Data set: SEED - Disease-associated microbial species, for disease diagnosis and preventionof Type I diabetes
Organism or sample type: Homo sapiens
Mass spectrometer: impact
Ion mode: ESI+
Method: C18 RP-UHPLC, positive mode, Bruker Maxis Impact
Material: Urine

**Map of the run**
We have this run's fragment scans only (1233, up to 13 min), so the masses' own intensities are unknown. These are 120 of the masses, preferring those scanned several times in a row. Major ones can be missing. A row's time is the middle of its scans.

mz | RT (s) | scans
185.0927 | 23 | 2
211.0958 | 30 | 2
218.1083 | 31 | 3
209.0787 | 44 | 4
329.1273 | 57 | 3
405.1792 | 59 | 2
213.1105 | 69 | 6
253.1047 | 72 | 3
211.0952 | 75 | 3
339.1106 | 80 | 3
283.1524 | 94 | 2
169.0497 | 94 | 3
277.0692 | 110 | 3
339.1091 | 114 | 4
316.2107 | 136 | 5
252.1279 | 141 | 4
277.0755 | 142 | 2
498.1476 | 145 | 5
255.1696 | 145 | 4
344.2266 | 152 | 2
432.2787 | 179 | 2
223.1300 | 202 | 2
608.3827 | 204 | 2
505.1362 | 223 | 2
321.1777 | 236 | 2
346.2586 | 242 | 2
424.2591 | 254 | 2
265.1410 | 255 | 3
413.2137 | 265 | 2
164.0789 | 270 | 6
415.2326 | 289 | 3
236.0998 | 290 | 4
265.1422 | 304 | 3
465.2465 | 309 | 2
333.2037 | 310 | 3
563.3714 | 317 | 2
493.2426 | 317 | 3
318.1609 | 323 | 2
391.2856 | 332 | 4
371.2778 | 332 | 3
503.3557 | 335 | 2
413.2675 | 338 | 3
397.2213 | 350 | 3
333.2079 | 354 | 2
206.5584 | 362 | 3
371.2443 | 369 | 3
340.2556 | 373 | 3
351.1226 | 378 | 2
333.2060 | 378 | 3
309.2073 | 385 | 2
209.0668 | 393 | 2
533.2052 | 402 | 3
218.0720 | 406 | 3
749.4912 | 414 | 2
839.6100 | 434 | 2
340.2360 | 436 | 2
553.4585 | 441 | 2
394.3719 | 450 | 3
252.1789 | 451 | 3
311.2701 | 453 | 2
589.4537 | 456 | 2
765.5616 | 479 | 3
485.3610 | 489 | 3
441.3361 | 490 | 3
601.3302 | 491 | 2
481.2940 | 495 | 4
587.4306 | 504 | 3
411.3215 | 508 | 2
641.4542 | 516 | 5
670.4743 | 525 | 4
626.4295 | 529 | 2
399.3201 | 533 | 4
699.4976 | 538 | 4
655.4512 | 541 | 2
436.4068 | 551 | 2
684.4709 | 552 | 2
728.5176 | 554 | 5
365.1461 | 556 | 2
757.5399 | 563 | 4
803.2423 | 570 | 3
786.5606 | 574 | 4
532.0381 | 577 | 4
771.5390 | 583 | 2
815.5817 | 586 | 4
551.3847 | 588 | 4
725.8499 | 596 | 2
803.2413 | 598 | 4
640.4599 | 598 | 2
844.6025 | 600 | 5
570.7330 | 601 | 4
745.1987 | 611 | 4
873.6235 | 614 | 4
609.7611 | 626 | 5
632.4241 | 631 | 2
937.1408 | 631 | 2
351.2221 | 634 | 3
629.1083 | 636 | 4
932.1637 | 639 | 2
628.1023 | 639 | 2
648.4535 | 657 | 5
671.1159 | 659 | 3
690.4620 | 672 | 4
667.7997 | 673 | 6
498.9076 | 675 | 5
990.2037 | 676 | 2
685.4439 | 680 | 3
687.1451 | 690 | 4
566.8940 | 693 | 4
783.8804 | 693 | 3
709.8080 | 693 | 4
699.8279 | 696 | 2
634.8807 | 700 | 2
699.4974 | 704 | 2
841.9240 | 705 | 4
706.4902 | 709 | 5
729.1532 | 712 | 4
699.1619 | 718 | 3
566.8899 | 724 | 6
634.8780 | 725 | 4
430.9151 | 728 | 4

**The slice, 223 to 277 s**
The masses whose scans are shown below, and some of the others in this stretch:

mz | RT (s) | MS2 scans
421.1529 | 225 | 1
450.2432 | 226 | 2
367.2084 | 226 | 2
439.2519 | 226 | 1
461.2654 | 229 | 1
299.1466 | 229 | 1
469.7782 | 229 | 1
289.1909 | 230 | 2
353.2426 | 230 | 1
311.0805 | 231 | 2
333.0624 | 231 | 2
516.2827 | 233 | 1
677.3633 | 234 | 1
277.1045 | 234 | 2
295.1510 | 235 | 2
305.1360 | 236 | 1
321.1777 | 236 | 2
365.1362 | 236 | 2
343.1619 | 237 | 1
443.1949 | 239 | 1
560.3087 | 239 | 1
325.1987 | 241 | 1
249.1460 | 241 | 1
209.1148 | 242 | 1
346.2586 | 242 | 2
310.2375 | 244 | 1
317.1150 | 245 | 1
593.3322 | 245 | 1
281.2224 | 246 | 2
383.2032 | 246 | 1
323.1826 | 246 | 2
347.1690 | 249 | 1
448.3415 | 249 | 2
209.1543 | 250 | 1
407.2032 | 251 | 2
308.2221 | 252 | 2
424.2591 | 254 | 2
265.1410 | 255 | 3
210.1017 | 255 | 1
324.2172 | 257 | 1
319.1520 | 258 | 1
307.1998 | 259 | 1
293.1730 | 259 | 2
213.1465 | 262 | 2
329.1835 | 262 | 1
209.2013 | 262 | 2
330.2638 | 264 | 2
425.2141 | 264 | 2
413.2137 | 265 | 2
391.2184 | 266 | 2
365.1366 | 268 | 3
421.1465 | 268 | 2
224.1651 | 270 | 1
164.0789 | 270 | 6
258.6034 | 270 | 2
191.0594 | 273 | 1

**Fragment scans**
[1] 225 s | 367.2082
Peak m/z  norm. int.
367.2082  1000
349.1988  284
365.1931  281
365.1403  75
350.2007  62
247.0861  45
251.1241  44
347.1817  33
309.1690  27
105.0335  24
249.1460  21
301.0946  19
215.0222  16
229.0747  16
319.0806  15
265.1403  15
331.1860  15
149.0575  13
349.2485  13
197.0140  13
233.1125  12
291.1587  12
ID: Ion formula probably C18H32NaO6+. This scan alone may not settle the call.

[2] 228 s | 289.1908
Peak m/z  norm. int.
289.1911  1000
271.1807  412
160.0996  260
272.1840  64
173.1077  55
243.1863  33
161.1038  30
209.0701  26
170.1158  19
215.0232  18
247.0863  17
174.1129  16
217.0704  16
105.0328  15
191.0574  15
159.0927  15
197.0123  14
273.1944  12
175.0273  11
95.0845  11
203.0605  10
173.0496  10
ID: Precursor loses H2O to 271.1807. Candidate ion formulas, none certain: C17H25N2O2+ 0.89. Top candidate: [M+H]+ of C17H24N2O2. Under C17H25N2O2+: fragment formulas: 271.1807 C17H23N2O+, 243.1863 C16H23N2+, 173.1077 C11H13N2+, 170.1158 C9H16NO2+. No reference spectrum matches.

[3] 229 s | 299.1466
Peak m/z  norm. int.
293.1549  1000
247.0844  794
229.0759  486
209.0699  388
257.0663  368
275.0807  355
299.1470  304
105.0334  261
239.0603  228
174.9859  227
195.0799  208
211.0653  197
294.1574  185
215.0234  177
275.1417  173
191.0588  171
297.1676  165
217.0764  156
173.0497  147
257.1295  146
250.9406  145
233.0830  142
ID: No formula scored well. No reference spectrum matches.

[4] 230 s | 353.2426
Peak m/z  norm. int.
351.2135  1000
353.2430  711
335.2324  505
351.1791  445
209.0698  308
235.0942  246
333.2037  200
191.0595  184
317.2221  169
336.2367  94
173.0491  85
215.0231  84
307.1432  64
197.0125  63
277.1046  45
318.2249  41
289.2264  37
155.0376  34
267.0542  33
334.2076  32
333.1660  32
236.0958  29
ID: Likely formula C19H32N2O4 ([M+H]+, ion C19H33N2O4+).

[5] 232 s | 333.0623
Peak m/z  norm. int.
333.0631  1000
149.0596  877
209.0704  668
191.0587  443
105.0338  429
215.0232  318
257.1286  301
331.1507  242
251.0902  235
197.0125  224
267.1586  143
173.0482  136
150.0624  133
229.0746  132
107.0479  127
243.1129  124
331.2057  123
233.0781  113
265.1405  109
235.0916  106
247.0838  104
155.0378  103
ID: [M+Na]+ of C12H14N4O4S, probably Sulfadimethoxine, COc1cc(NS(=O)(=O)c2ccc(N)cc2)nc(OC)n1. Estimated probability 0.74. Likely class: Benzene and substituted derivatives. Another ion of the same compound would help confirm this.
Assigned peaks:
- 333.0631 C12H14N4NaO4S+ precursor
- 251.0902 C12H12N4NaO+ loss of H2O3S
- 247.0838 C11H11N4O3+ loss of CH3NaOS
- 149.0596 C9H9O2+
- 105.0338 C7H5O+

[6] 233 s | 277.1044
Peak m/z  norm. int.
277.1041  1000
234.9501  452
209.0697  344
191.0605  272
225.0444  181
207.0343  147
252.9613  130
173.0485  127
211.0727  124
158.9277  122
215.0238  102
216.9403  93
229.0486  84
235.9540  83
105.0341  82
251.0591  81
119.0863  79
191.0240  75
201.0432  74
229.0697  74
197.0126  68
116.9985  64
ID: Likely inorganic or metal-containing ion. This scan alone may not settle the call. Estimated probability 0.75.

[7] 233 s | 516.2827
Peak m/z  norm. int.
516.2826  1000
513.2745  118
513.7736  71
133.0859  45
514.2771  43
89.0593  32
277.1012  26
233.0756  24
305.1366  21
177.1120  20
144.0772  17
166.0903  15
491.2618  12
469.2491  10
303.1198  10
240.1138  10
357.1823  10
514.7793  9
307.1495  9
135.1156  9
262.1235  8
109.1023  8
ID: Fragments with one fitting formula: 109.1023 C8H13+, 89.0593 C4H9O2+. Possible markers: 89.0593 (polyethylene glycol unit). No formula scored well. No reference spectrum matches.

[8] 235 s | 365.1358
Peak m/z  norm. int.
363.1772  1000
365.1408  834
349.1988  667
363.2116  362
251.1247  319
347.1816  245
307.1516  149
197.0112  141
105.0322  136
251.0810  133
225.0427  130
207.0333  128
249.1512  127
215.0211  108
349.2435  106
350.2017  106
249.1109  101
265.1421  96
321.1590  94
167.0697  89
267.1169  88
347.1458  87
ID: Ion formula probably C20H22NaO5+. Another ion of the same compound would help confirm this.

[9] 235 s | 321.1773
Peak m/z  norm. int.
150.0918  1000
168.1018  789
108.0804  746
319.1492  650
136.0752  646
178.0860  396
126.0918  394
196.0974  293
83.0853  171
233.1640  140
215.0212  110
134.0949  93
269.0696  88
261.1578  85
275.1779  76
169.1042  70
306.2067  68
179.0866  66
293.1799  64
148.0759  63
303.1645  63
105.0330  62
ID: Likely formula C17H24N2O4 ([M+H]+, ion C17H25N2O4+). This scan alone may not settle the call. Estimated probability 0.75.
Assigned peaks:
- 275.1779 C16H23N2O2+ loss of CH2O2
- 261.1578 C15H21N2O2+ loss of C2H4O2
- 233.1640 C14H21N2O+ loss of C3H4O3
- 196.0974 C10H14NO3+
- 178.0860 C10H12NO2+
- 168.1018 C9H14NO2+
- 150.0918 C9H12NO+
- 148.0759 C9H10NO+
- 136.0752 C8H10NO+
- 134.0949 C9H12N+
- 126.0918 C7H12NO+
- 108.0804 C7H10N+
- 105.0330 C7H5O+
- 83.0853 C6H11+

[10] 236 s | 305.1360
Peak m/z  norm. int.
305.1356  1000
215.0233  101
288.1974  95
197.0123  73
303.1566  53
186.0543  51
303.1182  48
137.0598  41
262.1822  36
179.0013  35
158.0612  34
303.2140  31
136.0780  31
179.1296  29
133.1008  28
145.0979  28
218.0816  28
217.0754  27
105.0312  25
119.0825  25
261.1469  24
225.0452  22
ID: Ion formula probably C15H22NaO5+.

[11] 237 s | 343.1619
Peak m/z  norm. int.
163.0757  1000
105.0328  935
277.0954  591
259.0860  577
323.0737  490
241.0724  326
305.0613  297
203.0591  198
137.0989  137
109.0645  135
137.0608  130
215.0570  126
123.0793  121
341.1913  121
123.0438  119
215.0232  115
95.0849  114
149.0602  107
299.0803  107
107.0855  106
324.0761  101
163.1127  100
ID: Elutes with scan 9, and the two masses fit one molecule, C17H24N2O4, as [M+H]+ there and [M+Na]+ here. From this scan alone: Ion formula probably C19H23N2O4+. This scan alone may not settle the call. Estimated probability 0.72.
Assigned peaks:
- 277.0954 C17H13N2O2+
- 259.0860 C17H11N2O+
- 163.1127 C11H15O+
- 163.0757 C10H11O2+
- 149.0602 C9H9O2+
- 137.0608 C8H9O2+
- 123.0793 C8H11O+
- 123.0438 C7H7O2+
- 109.0645 C7H9O+
- 107.0855 C8H11+
- 105.0328 C7H5O+
- 95.0849 C7H11+

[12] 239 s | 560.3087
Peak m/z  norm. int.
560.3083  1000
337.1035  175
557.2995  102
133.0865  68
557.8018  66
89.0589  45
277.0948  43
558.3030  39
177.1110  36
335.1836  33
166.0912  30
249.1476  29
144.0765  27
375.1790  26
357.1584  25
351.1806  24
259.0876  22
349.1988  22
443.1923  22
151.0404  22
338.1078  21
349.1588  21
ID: Ion formula probably C27H46NO11+. This scan alone may not settle the call. Estimated probability 0.67.
Assigned peaks:
- 560.3083 C27H46NO11+ precursor
- 443.1923 C21H31O10+
- 357.1584 C17H25O8+
- 351.1806 C19H27O6+
- 349.1988 C20H29O5+
- 335.1836 C19H27O5+
- 249.1476 C15H21O3+
- 177.1110 C8H17O4+
- 151.0404 C8H7O3+
- 133.0865 C6H13O3+
- 89.0589 C4H9O2+

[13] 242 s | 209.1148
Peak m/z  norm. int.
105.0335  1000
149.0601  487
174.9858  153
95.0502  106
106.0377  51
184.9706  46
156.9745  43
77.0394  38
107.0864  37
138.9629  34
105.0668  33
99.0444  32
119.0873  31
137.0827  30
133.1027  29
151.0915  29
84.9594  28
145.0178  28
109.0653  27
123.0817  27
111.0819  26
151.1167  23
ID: Likely formula C12H16O3 ([M+H]+, ion C12H17O3+). Estimated probability 0.88. Likely class: Benzene and substituted derivatives. This scan alone may not settle the call.
Assigned peaks:
- 149.0601 C9H9O2+ loss of C3H8O
- 105.0335 C7H5O+
- 95.0502 C6H7O+
Structure candidates for C12H16O3 [M+H]+, most likely first:
- 0.39 2-propoxyethyl benzoate, CCCOCCOC(=O)c1ccccc1
- 0.14 2-propan-2-yloxyethyl benzoate, CC(C)OCCOC(=O)c1ccccc1
- 0.47 other

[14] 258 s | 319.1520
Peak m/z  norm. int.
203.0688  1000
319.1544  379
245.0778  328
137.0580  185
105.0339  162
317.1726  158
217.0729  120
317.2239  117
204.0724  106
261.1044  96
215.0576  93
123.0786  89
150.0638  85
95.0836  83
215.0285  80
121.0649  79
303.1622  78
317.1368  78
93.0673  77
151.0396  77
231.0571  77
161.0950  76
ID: Ion formula probably C16H24NaO5+. Estimated probability 0.55.
Assigned peaks:
- 319.1544 C16H24NaO5+ precursor
- 245.0778 C12H14NaO4+ loss of C4H10O
- 203.0688 C10H12NaO3+
- 151.0396 C8H7O3+
- 123.0786 C6H12NaO+
- 121.0649 C8H9O+
- 105.0339 C7H5O+

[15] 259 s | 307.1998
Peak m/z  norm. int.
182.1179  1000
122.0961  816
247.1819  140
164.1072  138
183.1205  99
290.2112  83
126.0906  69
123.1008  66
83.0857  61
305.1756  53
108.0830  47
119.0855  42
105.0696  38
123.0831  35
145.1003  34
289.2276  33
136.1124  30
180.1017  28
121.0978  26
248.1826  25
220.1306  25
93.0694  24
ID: Ion formula probably C17H27N2O3+. Estimated probability 0.51.
Assigned peaks:
- 247.1819 C15H23N2O+ loss of C2H4O2
- 182.1179 C10H16NO2+
- 164.1072 C10H14NO+
- 126.0906 C7H12NO+
- 122.0961 C8H12N+
- 119.0855 C9H11+
- 83.0857 C6H11+

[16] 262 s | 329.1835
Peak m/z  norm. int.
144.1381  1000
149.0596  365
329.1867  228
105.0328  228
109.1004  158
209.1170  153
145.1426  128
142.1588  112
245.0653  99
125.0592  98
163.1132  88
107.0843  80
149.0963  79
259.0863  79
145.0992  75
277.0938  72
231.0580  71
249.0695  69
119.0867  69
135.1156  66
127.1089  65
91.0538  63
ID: Ion formula probably C17H26N2NaO3+. This scan alone may not settle the call. Estimated probability 0.77.
Assigned peaks:
- 329.1867 C17H26N2NaO3+ precursor
- 163.1132 C11H15O+
- 149.0963 C10H13O+
- 149.0596 C9H9O2+
- 144.1381 C8H18NO+
- 142.1588 C9H20N+
- 119.0867 C9H11+
- 91.0538 C7H7+

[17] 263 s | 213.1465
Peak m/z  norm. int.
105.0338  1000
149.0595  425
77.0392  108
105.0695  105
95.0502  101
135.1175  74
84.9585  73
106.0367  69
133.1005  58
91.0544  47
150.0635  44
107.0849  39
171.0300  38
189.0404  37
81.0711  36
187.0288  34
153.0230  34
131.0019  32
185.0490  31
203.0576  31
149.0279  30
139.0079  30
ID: Ion formula probably C12H21O3+. This scan alone may not settle the call. Estimated probability 0.74.
Assigned peaks:
- 135.1175 C10H15+ loss of C2H6O3
- 133.1005 C10H13+
- 105.0695 C8H9+
- 105.0338 C7H5O+
- 95.0502 C6H7O+
- 91.0544 C7H7+
- 77.0392 C6H5+

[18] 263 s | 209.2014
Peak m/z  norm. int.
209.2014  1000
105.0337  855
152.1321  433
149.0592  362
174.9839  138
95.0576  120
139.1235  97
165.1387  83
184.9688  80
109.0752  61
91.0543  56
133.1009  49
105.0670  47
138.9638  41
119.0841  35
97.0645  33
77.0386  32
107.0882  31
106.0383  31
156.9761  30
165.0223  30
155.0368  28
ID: Likely formula C13H24N2 ([M+H]+, ion C13H25N2+). Some main peaks are unassigned, so the spectrum may be mixed.

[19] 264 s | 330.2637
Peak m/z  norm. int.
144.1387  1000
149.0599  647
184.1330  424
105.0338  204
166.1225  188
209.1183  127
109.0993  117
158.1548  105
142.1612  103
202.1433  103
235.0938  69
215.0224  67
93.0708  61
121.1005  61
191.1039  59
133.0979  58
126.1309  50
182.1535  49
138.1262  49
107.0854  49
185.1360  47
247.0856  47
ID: Ion formula probably C18H36NO4+. Estimated probability 0.50.
Assigned peaks:
- 202.1433 C10H20NO3+
- 184.1330 C10H18NO2+
- 182.1535 C11H20NO+
- 166.1225 C10H16NO+
- 158.1548 C9H20NO+
- 149.0599 C9H9O2+
- 144.1387 C8H18NO+
- 138.1262 C9H16N+
- 121.1005 C9H13+
- 107.0854 C8H11+
- 105.0338 C7H5O+
- 93.0708 C7H9+

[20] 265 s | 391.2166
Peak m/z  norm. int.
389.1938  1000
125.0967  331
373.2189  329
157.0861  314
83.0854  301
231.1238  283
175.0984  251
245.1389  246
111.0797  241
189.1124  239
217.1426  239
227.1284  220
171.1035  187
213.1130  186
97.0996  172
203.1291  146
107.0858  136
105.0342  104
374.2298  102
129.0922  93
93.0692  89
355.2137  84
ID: Fragments with one fitting formula: 97.0996 C7H13+, 83.0854 C6H11+. No formula scored well. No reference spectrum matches.

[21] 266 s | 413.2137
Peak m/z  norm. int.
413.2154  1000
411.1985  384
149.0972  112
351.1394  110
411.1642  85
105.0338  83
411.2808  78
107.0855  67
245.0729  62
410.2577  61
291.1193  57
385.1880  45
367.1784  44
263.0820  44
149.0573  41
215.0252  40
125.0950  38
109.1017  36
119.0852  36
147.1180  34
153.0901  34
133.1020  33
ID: Ion formula probably C19H34NaO8+. Another ion of the same compound would help confirm this.

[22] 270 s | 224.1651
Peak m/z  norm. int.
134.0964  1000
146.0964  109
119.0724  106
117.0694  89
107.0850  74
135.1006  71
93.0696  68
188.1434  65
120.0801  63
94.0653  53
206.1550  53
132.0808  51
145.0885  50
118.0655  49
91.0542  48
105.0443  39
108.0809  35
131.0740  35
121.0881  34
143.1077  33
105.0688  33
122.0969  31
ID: Likely formula C13H21NO2 ([M+H]+, ion C13H22NO2+). This scan alone may not settle the call. Estimated probability 0.85.
Assigned peaks:
- 206.1550 C13H20NO+ loss of H2O
- 188.1434 C13H18N+ loss of 2 H2O
- 146.0964 C10H12N+
- 134.0964 C9H12N+ loss of C4H10O2
- 120.0801 C8H10N+
- 118.0655 C8H8N+
- 117.0694 C9H9+
- 107.0850 C8H11+
- 94.0653 C6H8N+
- 93.0696 C7H9+
- 91.0542 C7H7+

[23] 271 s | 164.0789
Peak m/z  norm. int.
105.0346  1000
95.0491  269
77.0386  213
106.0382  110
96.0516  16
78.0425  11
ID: Ion formula C10H11O2+; adduct and structure open. What was isolated is the M+1 isotope of that ion. Estimated probability 0.96.

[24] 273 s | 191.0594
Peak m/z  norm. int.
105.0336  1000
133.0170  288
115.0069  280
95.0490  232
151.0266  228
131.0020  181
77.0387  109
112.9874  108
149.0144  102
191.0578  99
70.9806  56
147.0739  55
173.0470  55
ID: Candidate ion formulas, none certain: C8H12KN2O+ 0.12. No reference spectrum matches.

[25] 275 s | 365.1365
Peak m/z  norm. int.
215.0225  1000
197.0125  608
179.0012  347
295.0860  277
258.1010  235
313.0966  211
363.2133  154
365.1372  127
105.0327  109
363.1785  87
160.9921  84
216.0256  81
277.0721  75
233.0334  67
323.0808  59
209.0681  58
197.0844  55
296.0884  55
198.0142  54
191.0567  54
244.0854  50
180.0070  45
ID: Ion formula C20H22NaO5+; adduct and structure open. Another ion of the same compound would help confirm this. Some main peaks are unassigned, so the spectrum may be mixed.

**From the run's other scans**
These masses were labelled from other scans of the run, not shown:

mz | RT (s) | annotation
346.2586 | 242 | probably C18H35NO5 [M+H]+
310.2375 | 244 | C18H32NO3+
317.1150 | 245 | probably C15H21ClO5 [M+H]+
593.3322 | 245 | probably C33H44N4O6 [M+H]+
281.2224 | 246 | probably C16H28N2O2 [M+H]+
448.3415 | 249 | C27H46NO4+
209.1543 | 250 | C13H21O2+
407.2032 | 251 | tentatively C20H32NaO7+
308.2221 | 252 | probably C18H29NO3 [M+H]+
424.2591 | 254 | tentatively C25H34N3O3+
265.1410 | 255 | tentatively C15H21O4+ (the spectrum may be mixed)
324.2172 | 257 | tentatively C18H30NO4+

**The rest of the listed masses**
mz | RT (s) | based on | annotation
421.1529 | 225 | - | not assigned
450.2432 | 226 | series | likely a PEG-type polymer or detergent, in a series 44.026 Da apart in neutral mass
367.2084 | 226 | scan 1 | tentatively C18H32NaO6+
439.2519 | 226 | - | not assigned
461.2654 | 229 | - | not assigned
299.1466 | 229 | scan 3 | not assigned
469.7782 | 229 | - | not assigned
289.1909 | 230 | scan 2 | not assigned
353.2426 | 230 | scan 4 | probably C19H32N2O4 [M+H]+
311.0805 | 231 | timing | probably [M+H]+ of the molecule that gives 333.0624 (likely Sulfadimethoxine), often an added standard
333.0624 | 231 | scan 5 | likely Sulfadimethoxine, C12H14N4O4S [M+Na]+, often an added standard
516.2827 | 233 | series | likely a PEG-type polymer or detergent, in a series 44.026 Da apart in neutral mass
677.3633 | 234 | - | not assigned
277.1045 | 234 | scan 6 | probably an inorganic or metal-containing ion
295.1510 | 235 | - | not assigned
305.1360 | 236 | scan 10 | tentatively C15H22NaO5+
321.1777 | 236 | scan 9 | probably C17H24N2O4 [M+H]+
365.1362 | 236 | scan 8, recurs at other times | tentatively C20H22NaO5+ (perhaps background, or a peak's tail)
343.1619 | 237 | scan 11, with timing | tentatively C19H23N2O4+, though it may just be [M+Na]+ of the molecule that gives 321.1777 (C17H24N2O4)
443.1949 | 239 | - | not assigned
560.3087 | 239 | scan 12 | tentatively C27H46NO11+, in a PEG-type series, so probably a contaminant
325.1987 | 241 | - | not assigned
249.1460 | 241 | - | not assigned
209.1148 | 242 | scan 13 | probably C12H16O3 [M+H]+
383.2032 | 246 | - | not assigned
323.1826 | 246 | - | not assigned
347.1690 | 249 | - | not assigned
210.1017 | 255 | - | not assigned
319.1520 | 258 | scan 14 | tentatively C16H24NaO5+
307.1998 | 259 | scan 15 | tentatively C17H27N2O3+
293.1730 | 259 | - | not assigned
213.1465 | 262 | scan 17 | tentatively C12H21O3+
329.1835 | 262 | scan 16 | tentatively C17H26N2NaO3+
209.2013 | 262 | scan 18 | probably C13H24N2 [M+H]+ (the spectrum may be mixed)
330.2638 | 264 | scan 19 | tentatively C18H36NO4+
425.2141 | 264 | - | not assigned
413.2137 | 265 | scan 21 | tentatively C19H34NaO8+
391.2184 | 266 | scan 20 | not assigned
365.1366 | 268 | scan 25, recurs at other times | probably C20H22NaO5+ (the spectrum may be mixed) (perhaps background, or a peak's tail)
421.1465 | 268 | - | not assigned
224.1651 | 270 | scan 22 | probably C13H21NO2 [M+H]+
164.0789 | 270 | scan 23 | perhaps an isotope peak of C10H11O2+
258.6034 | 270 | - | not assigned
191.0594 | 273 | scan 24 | not assigned

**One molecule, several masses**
- At 231 s, 2 masses probably come from one molecule, likely Sulfadimethoxine (C12H14N4O4S), often an added standard: 333.0624 [M+Na]+ and 311.0805 [M+H]+.